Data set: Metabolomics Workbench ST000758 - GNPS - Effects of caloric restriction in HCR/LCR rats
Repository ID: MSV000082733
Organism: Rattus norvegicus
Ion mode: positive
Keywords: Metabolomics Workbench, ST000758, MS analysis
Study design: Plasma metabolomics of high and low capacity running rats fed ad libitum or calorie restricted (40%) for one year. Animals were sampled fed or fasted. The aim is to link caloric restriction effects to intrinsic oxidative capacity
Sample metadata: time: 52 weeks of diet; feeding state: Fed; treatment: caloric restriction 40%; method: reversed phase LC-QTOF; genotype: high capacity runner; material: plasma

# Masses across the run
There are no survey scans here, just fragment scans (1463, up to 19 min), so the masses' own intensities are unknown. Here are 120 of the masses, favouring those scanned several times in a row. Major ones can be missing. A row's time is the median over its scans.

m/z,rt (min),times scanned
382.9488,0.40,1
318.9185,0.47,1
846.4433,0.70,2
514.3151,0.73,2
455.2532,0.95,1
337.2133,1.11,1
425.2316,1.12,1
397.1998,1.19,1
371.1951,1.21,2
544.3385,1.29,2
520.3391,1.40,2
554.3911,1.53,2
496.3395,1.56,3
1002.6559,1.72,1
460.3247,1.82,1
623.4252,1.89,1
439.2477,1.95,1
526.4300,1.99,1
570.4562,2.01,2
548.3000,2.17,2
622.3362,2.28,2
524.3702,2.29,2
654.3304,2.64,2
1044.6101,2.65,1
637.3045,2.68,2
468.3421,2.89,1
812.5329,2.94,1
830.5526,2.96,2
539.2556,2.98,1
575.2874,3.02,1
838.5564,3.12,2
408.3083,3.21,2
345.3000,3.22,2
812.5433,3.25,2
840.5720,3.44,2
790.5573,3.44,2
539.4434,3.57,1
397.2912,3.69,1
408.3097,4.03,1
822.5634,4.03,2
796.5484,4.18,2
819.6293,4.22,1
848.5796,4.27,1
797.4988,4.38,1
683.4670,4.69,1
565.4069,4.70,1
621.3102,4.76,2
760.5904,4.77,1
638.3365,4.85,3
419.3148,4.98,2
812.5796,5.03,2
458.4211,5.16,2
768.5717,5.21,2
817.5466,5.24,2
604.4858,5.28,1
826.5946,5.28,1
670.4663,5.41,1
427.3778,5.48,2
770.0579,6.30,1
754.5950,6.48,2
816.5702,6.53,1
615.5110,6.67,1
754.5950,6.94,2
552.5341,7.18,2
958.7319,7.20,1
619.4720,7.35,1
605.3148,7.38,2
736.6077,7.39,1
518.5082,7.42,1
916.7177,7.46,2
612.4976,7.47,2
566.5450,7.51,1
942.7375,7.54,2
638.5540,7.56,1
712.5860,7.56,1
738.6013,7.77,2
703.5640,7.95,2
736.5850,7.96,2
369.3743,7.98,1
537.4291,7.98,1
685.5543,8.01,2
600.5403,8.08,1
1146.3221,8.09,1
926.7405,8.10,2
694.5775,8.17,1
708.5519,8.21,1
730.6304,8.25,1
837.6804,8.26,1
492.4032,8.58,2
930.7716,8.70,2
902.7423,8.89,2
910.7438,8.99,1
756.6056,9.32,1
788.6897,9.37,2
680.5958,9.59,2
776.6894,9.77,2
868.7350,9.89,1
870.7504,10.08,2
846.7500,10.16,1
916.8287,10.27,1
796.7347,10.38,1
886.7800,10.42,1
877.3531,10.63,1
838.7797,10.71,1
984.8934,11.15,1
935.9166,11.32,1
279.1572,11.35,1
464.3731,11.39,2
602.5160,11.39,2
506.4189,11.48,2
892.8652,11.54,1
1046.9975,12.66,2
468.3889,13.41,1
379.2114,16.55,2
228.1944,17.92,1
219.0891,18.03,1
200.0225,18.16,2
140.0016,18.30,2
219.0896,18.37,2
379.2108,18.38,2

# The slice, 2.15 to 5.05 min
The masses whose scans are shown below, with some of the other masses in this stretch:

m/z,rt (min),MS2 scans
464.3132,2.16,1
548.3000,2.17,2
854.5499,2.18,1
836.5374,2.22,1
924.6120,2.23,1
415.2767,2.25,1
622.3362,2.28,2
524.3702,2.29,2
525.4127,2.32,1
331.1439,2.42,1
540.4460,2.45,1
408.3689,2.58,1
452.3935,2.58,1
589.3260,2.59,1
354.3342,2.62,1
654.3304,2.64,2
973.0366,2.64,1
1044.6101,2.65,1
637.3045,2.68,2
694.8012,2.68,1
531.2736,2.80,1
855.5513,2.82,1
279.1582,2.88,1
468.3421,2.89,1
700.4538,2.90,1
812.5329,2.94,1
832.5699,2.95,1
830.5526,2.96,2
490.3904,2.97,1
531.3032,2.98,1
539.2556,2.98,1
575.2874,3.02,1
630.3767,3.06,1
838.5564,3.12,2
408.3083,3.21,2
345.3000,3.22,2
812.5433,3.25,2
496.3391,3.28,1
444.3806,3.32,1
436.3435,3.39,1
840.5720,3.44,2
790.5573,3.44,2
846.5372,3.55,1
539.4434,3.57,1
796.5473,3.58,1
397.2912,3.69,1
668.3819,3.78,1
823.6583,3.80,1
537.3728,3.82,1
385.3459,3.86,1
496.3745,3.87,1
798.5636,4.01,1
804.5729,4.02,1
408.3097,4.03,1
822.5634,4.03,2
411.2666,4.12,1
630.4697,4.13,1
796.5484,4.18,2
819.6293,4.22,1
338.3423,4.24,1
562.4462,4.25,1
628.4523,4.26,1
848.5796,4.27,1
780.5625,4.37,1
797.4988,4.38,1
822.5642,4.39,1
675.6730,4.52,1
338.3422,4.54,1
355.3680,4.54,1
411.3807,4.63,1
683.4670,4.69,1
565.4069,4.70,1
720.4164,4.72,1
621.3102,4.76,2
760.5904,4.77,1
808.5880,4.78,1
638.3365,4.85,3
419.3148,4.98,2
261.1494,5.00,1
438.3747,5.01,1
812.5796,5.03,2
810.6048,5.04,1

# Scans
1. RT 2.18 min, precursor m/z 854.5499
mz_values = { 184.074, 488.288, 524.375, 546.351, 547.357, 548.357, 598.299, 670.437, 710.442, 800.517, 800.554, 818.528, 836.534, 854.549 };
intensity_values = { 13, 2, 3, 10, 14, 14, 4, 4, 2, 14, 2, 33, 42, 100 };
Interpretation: Mass differences fit 2 H2O to 818.528, 3 H2O to 800.517. No formula scored well. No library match.

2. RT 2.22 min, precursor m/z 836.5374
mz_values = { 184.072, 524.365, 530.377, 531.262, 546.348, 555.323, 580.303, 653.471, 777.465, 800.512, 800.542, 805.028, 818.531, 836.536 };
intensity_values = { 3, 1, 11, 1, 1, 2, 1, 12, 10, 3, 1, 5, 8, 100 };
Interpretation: Tentatively the lipid PC 36:4;O2 (C44H80NO10P, [M+Na]+). Confidence 0.63.
Fragment ions: 555.323: C24H53NaO10P+ | 580.303: C28H48NNaO8P+ | 777.465: C41H71NaO10P+ | 818.531: C44H78NNaO9P+ | 836.536: precursor

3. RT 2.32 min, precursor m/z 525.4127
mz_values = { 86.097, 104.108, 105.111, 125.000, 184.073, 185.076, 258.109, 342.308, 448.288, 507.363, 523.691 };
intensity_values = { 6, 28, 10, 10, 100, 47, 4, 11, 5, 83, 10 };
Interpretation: Low-mass fragments fit 104.108 C5H14NO+, 86.097 C5H12N+. No formula scored well. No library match.

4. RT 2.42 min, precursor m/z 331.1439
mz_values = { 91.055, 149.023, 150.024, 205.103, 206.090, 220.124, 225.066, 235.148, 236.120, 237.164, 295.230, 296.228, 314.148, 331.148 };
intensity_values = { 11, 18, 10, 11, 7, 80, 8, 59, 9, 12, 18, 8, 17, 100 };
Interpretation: Low-mass fragments fit 91.055 C7H7+. Tentative formulas, best first: C18H20FN2O3+ 0.21. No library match.

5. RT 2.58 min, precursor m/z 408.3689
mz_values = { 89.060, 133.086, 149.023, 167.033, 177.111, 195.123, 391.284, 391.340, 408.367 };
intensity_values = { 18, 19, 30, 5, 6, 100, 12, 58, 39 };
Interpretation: C22H50NO5+; most likely C22H46O5 as [M+NH4]+. No structure assigned. Confidence 0.96.
Candidates for C22H46O5 [M+NH4]+, with the chance of each: 2-[2-[2-(2-tetradecoxyethoxy)ethoxy]ethoxy]ethanol, CCCCCCCCCCCCCCOCCOCCOCCOCCO, p=50% | not listed, p=50%
Fragment ions: 195.123: C8H19O5+ | 391.340: C22H47O5+ | 408.367: precursor

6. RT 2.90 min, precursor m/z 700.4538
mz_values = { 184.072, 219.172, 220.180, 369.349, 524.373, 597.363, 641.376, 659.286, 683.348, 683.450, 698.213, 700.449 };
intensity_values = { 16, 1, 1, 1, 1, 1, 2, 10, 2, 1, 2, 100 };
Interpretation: Tentative composition C35H68NNaO9P+. This ion alone may not settle the call. Confidence 0.60.
Fragment ions: 219.172: C13H24NaO+ | 641.376: C32H59NaO9P+ | 700.449: precursor

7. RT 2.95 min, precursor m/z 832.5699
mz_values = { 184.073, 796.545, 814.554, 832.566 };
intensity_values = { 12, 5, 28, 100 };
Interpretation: C44H83NO11P+; most likely C44H82NO11P as [M+H]+. No structure assigned. This scan alone may not settle the call. Confidence 0.91.
Candidates for C44H82NO11P [M+H]+, with the chance of each: p-isopgf2-pc, CCCCCCCCCCCCCCCC(=O)OCC(COP(=O)([O-])OCC[N+](C)(C)C)OC(=O)CCCC=CCC1C(O)CC(O)C1C=CC(O)CCCCC, p=14% | CCCCCCCCCCCCCCCC(=O)OC(COC(=O)CCCC=CCC1C(O)CC(O)C1C=CC(O)CCCCC)COP(=O)([O-])OCC[N+](C)(C)C, p=9% | not listed, p=77%
Fragment ions: 184.073: C5H15NO4P+ | 796.545: C44H79NO9P+ | 814.554: C44H81NO10P+ | 832.566: precursor

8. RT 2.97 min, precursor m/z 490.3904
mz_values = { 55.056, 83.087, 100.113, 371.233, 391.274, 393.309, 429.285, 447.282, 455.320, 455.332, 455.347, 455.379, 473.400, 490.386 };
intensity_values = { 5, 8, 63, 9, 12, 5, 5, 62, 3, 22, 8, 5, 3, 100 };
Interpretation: The ion is C30H52NO4+. This scan alone may not settle the call.

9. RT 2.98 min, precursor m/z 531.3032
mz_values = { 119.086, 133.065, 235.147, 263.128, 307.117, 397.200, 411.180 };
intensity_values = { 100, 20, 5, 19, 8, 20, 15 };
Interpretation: Low-mass fragments fit 119.086 C9H11+. Tentative formulas, best first: C29H43N2O7+ 0.08. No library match.

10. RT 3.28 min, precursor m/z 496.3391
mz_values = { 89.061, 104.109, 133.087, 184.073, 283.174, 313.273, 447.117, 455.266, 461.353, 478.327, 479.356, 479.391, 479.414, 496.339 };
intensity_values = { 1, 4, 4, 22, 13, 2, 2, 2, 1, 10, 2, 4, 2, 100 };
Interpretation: The ion is C24H51NO7P+. Confidence 1.00.
Fragment ions: 184.073: C5H15NO4P+ | 313.273: C19H37O3+ | 478.327: C24H49NO6P+ | 496.339: precursor

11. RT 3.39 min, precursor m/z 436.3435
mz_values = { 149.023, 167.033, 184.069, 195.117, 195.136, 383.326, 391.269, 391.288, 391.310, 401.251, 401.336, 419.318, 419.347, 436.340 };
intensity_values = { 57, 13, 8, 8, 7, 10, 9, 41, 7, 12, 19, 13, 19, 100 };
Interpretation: C26H46NO4+; most likely C26H42O4 as [M+NH4]+. No structure assigned. This scan alone may not settle the call. Confidence 0.87.
Fragment ions: 149.023: C8H5O3+ | 167.033: C8H7O4+ | 195.117: C15H15+ | 391.288: C24H39O4+ | 419.318: C26H43O4+ | 436.340: precursor

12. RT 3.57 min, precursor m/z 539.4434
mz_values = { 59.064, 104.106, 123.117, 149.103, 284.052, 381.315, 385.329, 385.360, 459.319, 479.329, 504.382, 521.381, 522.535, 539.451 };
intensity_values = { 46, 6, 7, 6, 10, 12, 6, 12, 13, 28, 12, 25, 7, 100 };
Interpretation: Low-mass fragments fit 123.117 C9H15+, 104.106 C5H14NO+. No formula scored well. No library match.

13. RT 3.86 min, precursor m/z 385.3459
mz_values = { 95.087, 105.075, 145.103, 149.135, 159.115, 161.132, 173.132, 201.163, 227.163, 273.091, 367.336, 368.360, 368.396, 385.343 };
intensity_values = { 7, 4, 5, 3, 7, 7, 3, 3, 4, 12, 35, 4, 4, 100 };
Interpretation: Mass differences fit H2O to 367.336. Low-mass fragments fit 161.132 C12H17+. No formula scored well. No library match.

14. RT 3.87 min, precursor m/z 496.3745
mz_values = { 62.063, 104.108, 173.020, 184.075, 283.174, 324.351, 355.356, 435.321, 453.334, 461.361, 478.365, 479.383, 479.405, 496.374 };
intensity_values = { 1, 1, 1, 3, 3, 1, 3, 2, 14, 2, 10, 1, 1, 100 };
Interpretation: The ion is C25H55NO6P+. Confidence 0.93. Class: Glycerophospholipids.
Fragment ions: 104.108: C5H14NO+ | 173.020: C3H10O6P+ | 355.356: C23H47O2+ | 435.321: C23H48O5P+ | 453.334: C23H50O6P+ | 478.365: C25H53NO5P+ | 496.374: precursor

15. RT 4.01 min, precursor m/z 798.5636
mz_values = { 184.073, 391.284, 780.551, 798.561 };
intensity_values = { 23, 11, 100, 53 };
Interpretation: C44H81NO9P+; most likely C44H80NO9P as [M+H]+. No structure assigned. Confidence 0.83.
Fragment ions: 184.073: C5H15NO4P+ | 391.284: C24H39O4+ | 780.551: C44H79NO8P+ | 798.561: precursor

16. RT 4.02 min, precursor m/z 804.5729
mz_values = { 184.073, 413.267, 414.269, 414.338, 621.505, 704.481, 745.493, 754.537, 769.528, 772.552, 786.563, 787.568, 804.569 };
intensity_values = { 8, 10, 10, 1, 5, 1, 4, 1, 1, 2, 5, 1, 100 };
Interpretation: Mass differences fit H2O to 786.563, CH4O to 772.552. No formula scored well. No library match.

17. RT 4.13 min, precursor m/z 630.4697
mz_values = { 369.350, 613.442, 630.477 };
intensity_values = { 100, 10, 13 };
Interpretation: Mass differences fit NH3 to 613.442. Tentative formulas, best first: C36H65NNaO6+ 0.08. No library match.

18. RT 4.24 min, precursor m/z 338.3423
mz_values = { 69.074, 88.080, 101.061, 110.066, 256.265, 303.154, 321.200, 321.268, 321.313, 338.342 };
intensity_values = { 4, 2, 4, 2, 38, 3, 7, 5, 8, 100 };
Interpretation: Tentative composition C22H44NO+. This scan alone may not settle the call. Confidence 0.79.
Fragment ions: 256.265: C16H34NO+ | 338.342: precursor

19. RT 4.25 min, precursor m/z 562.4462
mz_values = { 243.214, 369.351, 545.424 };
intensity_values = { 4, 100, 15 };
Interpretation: Tentative composition C34H60NO5+. Confidence 0.70.
Candidates for C34H56O5 [M+NH4]+, with the chance of each: COCCOC(=O)CCC(=O)OC1CCC2(C)C(=CCC3C2CCC2(C)C(C(C)CCCC(C)C)CCC32)C1, p=17% | CC(C)CCCC(C)C1CCC2C3CC=C4CC(OC(=O)OCC5(C)OOC5(C)C)CCC4(C)C3CCC12C, p=15% | not listed, p=68%
Fragment ions: 369.351: C27H45+ | 545.424: C34H57O5+

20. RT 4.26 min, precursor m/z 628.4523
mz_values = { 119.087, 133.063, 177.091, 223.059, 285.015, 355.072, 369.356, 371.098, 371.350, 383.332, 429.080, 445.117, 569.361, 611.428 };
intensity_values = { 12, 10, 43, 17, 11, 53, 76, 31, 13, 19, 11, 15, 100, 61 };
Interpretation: Mass differences fit NH3 to 611.428. Low-mass fragments fit 119.087 C9H11+. No formula scored well. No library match.

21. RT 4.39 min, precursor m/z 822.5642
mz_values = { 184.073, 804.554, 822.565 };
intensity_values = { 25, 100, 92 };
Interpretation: Probably PC 38:6;O, C46H80NO9P, as [M+H]+. Confidence 0.83.
Fragment ions: 184.073: C5H15NO4P+ | 804.554: C46H79NO8P+ | 822.565: precursor

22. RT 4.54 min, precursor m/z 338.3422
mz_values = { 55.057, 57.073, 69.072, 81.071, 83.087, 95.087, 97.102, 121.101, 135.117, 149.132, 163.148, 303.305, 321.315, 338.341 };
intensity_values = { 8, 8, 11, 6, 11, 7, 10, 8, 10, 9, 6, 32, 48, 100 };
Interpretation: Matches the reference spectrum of FA 22:1 amide: C22H43NO, ion [M+H]+. The chain is known only by its carbons and double bonds.
Fragment ions: 81.071: C6H9+ | 83.087: C6H11+ | 95.087: C7H11+ | 97.102: C7H13+ | 121.101: C9H13+ | 135.117: C10H15+ | 149.132: C11H17+ | 163.148: C12H19+ | 303.305: C22H39+ | 321.315: C22H41O+ | 338.341: precursor

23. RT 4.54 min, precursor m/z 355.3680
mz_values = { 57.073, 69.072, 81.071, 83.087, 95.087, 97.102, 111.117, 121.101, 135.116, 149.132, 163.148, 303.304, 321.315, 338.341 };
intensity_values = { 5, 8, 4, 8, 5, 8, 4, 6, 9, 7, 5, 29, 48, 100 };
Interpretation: Elutes with scan 22, and the two masses fit one molecule, C22H43NO, as [M+H]+ there and [M+NH4]+ here. That would make the ion C22H47N2O+.
Fragment ions: 83.087: C6H11+ | 95.087: C7H11+ | 97.102: C7H13+ | 111.117: C8H15+ | 121.101: C9H13+ | 135.116: C10H15+ | 149.132: C11H17+ | 163.148: C12H19+ | 338.341: C22H44NO+

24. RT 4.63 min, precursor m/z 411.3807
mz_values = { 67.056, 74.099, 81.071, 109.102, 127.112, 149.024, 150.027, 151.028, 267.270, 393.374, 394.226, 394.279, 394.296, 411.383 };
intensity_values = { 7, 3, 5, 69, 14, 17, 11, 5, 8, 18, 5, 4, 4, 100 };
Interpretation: The ion is C26H51O3+. Confidence 1.00. Class: Fatty Acyls.
Fragment ions: 81.071: C6H9+ | 109.102: C8H13+ | 127.112: C8H15O+ | 267.270: C18H35O+ | 393.374: C26H49O2+ | 411.383: precursor

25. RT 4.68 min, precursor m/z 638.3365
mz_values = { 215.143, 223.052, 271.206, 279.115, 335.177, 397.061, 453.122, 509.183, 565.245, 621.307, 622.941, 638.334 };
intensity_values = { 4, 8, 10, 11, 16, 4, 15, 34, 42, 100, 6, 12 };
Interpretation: Tentative composition C33H54NO7P2+. Confidence 0.59.
Candidates for C33H50O7P2 [M+NH4]+, with the chance of each: CC(C)(C)c1ccc(OP2OCC3(CO2)COP(=O)(Oc2ccc(C(C)(C)C)cc2C(C)(C)C)OC3)c(C(C)(C)C)c1, p=39% | not listed, p=61%
Fragment ions: 215.143: C15H19O+ | 223.052: C11H12O3P+ | 271.206: C19H27O+ | 397.061: C17H19O7P2+ | 453.122: C21H27O7P2+ | 509.183: C25H35O7P2+ | 565.245: C29H43O7P2+ | 621.307: C33H51O7P2+ | 638.334: precursor

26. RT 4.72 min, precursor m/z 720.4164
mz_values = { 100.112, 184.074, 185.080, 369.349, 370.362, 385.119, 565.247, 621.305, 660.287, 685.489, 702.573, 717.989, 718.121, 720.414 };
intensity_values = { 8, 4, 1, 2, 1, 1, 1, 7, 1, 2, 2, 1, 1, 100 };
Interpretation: Low-mass fragments fit 100.112 C6H14N+. No formula scored well. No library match.

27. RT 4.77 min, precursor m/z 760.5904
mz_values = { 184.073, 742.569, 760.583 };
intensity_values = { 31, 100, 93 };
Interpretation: C42H83NO8P+; most likely C42H82NO8P as [M+H]+. No structure assigned. Confidence 0.93.
Fragment ions: 184.073: C5H15NO4P+ | 742.569: C42H81NO7P+ | 760.583: precursor

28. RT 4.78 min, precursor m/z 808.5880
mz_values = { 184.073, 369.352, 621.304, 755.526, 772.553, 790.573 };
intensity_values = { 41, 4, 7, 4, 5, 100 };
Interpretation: Tentative composition C46H83NO8P+. Confidence 0.73.
Fragment ions: 184.073: C5H15NO4P+ | 369.352: C27H45+ | 790.573: C46H81NO7P+

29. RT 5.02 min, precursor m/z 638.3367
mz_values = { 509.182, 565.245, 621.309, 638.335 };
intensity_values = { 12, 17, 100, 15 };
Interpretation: Tentative composition C33H54NO7P2+. Confidence 0.59.
Candidates for C33H50O7P2 [M+NH4]+, with the chance of each: CC(C)(C)c1ccc(OP2OCC3(CO2)COP(=O)(Oc2ccc(C(C)(C)C)cc2C(C)(C)C)OC3)c(C(C)(C)C)c1, p=38% | not listed, p=62%
Fragment ions: 509.182: C25H35O7P2+ | 565.245: C29H43O7P2+ | 621.309: C33H51O7P2+ | 638.335: precursor

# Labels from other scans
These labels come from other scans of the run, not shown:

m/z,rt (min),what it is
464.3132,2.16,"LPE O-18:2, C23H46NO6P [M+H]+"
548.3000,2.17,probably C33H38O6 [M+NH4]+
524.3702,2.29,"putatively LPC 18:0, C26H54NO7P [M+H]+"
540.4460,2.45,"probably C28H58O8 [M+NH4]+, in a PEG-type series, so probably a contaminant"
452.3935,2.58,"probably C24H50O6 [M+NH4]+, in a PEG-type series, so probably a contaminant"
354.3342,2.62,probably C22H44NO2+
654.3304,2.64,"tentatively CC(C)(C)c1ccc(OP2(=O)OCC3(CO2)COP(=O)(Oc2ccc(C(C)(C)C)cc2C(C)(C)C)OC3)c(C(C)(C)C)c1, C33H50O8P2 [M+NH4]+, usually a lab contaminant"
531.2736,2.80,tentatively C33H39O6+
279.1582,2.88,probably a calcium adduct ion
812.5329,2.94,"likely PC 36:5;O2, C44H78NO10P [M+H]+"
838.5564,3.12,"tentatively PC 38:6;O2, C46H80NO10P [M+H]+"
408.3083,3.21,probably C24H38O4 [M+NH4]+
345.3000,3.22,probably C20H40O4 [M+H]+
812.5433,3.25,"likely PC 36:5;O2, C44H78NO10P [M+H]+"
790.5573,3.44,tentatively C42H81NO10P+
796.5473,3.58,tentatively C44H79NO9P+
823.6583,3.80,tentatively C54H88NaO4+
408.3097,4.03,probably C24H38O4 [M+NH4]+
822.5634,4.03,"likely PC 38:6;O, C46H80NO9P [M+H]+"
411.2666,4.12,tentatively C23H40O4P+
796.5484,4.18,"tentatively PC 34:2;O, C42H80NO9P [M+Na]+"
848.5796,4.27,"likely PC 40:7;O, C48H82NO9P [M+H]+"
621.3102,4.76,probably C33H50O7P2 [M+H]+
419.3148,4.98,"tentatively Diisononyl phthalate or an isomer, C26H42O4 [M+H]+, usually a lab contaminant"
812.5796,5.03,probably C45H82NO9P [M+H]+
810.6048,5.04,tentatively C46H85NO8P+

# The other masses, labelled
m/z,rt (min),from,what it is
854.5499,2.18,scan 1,unknown
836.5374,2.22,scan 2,"tentatively PC 36:4;O2, C44H80NO10P [M+Na]+"
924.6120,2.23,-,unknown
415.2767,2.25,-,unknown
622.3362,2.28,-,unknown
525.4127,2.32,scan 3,unknown
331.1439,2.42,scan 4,unknown
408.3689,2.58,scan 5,"probably C22H46O5 [M+NH4]+, in a PEG-type series, so probably a contaminant"
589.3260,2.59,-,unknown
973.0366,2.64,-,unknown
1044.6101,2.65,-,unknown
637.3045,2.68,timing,"probably [M+H]+ of the molecule that gives 654.3304 (C33H50O8P2), usually a lab contaminant"
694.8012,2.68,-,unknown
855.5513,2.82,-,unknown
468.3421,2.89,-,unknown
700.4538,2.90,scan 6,tentatively C35H68NNaO9P+
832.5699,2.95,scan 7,probably C44H82NO11P [M+H]+
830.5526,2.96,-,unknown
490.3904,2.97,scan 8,probably C30H52NO4+
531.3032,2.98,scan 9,unknown
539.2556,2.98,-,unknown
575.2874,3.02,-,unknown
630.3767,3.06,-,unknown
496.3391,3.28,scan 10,C24H51NO7P+
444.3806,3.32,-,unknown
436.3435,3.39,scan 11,probably C26H42O4 [M+NH4]+
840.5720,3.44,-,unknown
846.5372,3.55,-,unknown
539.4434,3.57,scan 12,unknown
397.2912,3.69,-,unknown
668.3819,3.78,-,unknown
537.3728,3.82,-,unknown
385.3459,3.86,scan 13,unknown
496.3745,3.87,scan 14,C25H55NO6P+
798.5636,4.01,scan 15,probably C44H80NO9P [M+H]+
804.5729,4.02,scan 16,unknown
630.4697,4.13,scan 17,unknown
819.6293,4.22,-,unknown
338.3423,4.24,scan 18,tentatively C22H44NO+
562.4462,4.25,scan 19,tentatively C34H60NO5+
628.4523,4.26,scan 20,unknown
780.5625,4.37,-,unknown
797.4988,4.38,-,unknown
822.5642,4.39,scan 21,"likely PC 38:6;O, C46H80NO9P [M+H]+"
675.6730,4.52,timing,"probably [2M+H]+ of the molecule that gives 338.3422 (putatively FA 22:1 amide), usually a lab contaminant"
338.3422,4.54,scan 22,"putatively FA 22:1 amide, C22H43NO [M+H]+, usually a lab contaminant"
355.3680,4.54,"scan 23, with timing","probably [M+NH4]+ of the molecule that gives 338.3422 (putatively FA 22:1 amide), usually a lab contaminant"
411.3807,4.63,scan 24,C26H51O3+
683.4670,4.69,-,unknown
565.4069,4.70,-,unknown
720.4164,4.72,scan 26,unknown
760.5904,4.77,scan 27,probably C42H82NO8P [M+H]+
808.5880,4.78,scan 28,tentatively C46H83NO8P+
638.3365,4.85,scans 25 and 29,tentatively C33H54NO7P2+
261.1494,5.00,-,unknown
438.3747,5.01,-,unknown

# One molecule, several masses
- At 2.64 min, 2 masses probably come from one molecule, tentatively CC(C)(C)c1ccc(OP2(=O)OCC3(CO2)COP(=O)(Oc2ccc(C(C)(C)C)cc2C(C)(C)C)OC3)c(C(C)(C)C)c1 (C33H50O8P2), usually a lab contaminant: 654.3304 [M+NH4]+ and 637.3045 [M+H]+.
- At 4.54 min, 3 masses probably come from one molecule, putatively FA 22:1 amide (C22H43NO), usually a lab contaminant: 338.3422 [M+H]+, 355.3680 [M+NH4]+ and 675.6730 [2M+H]+.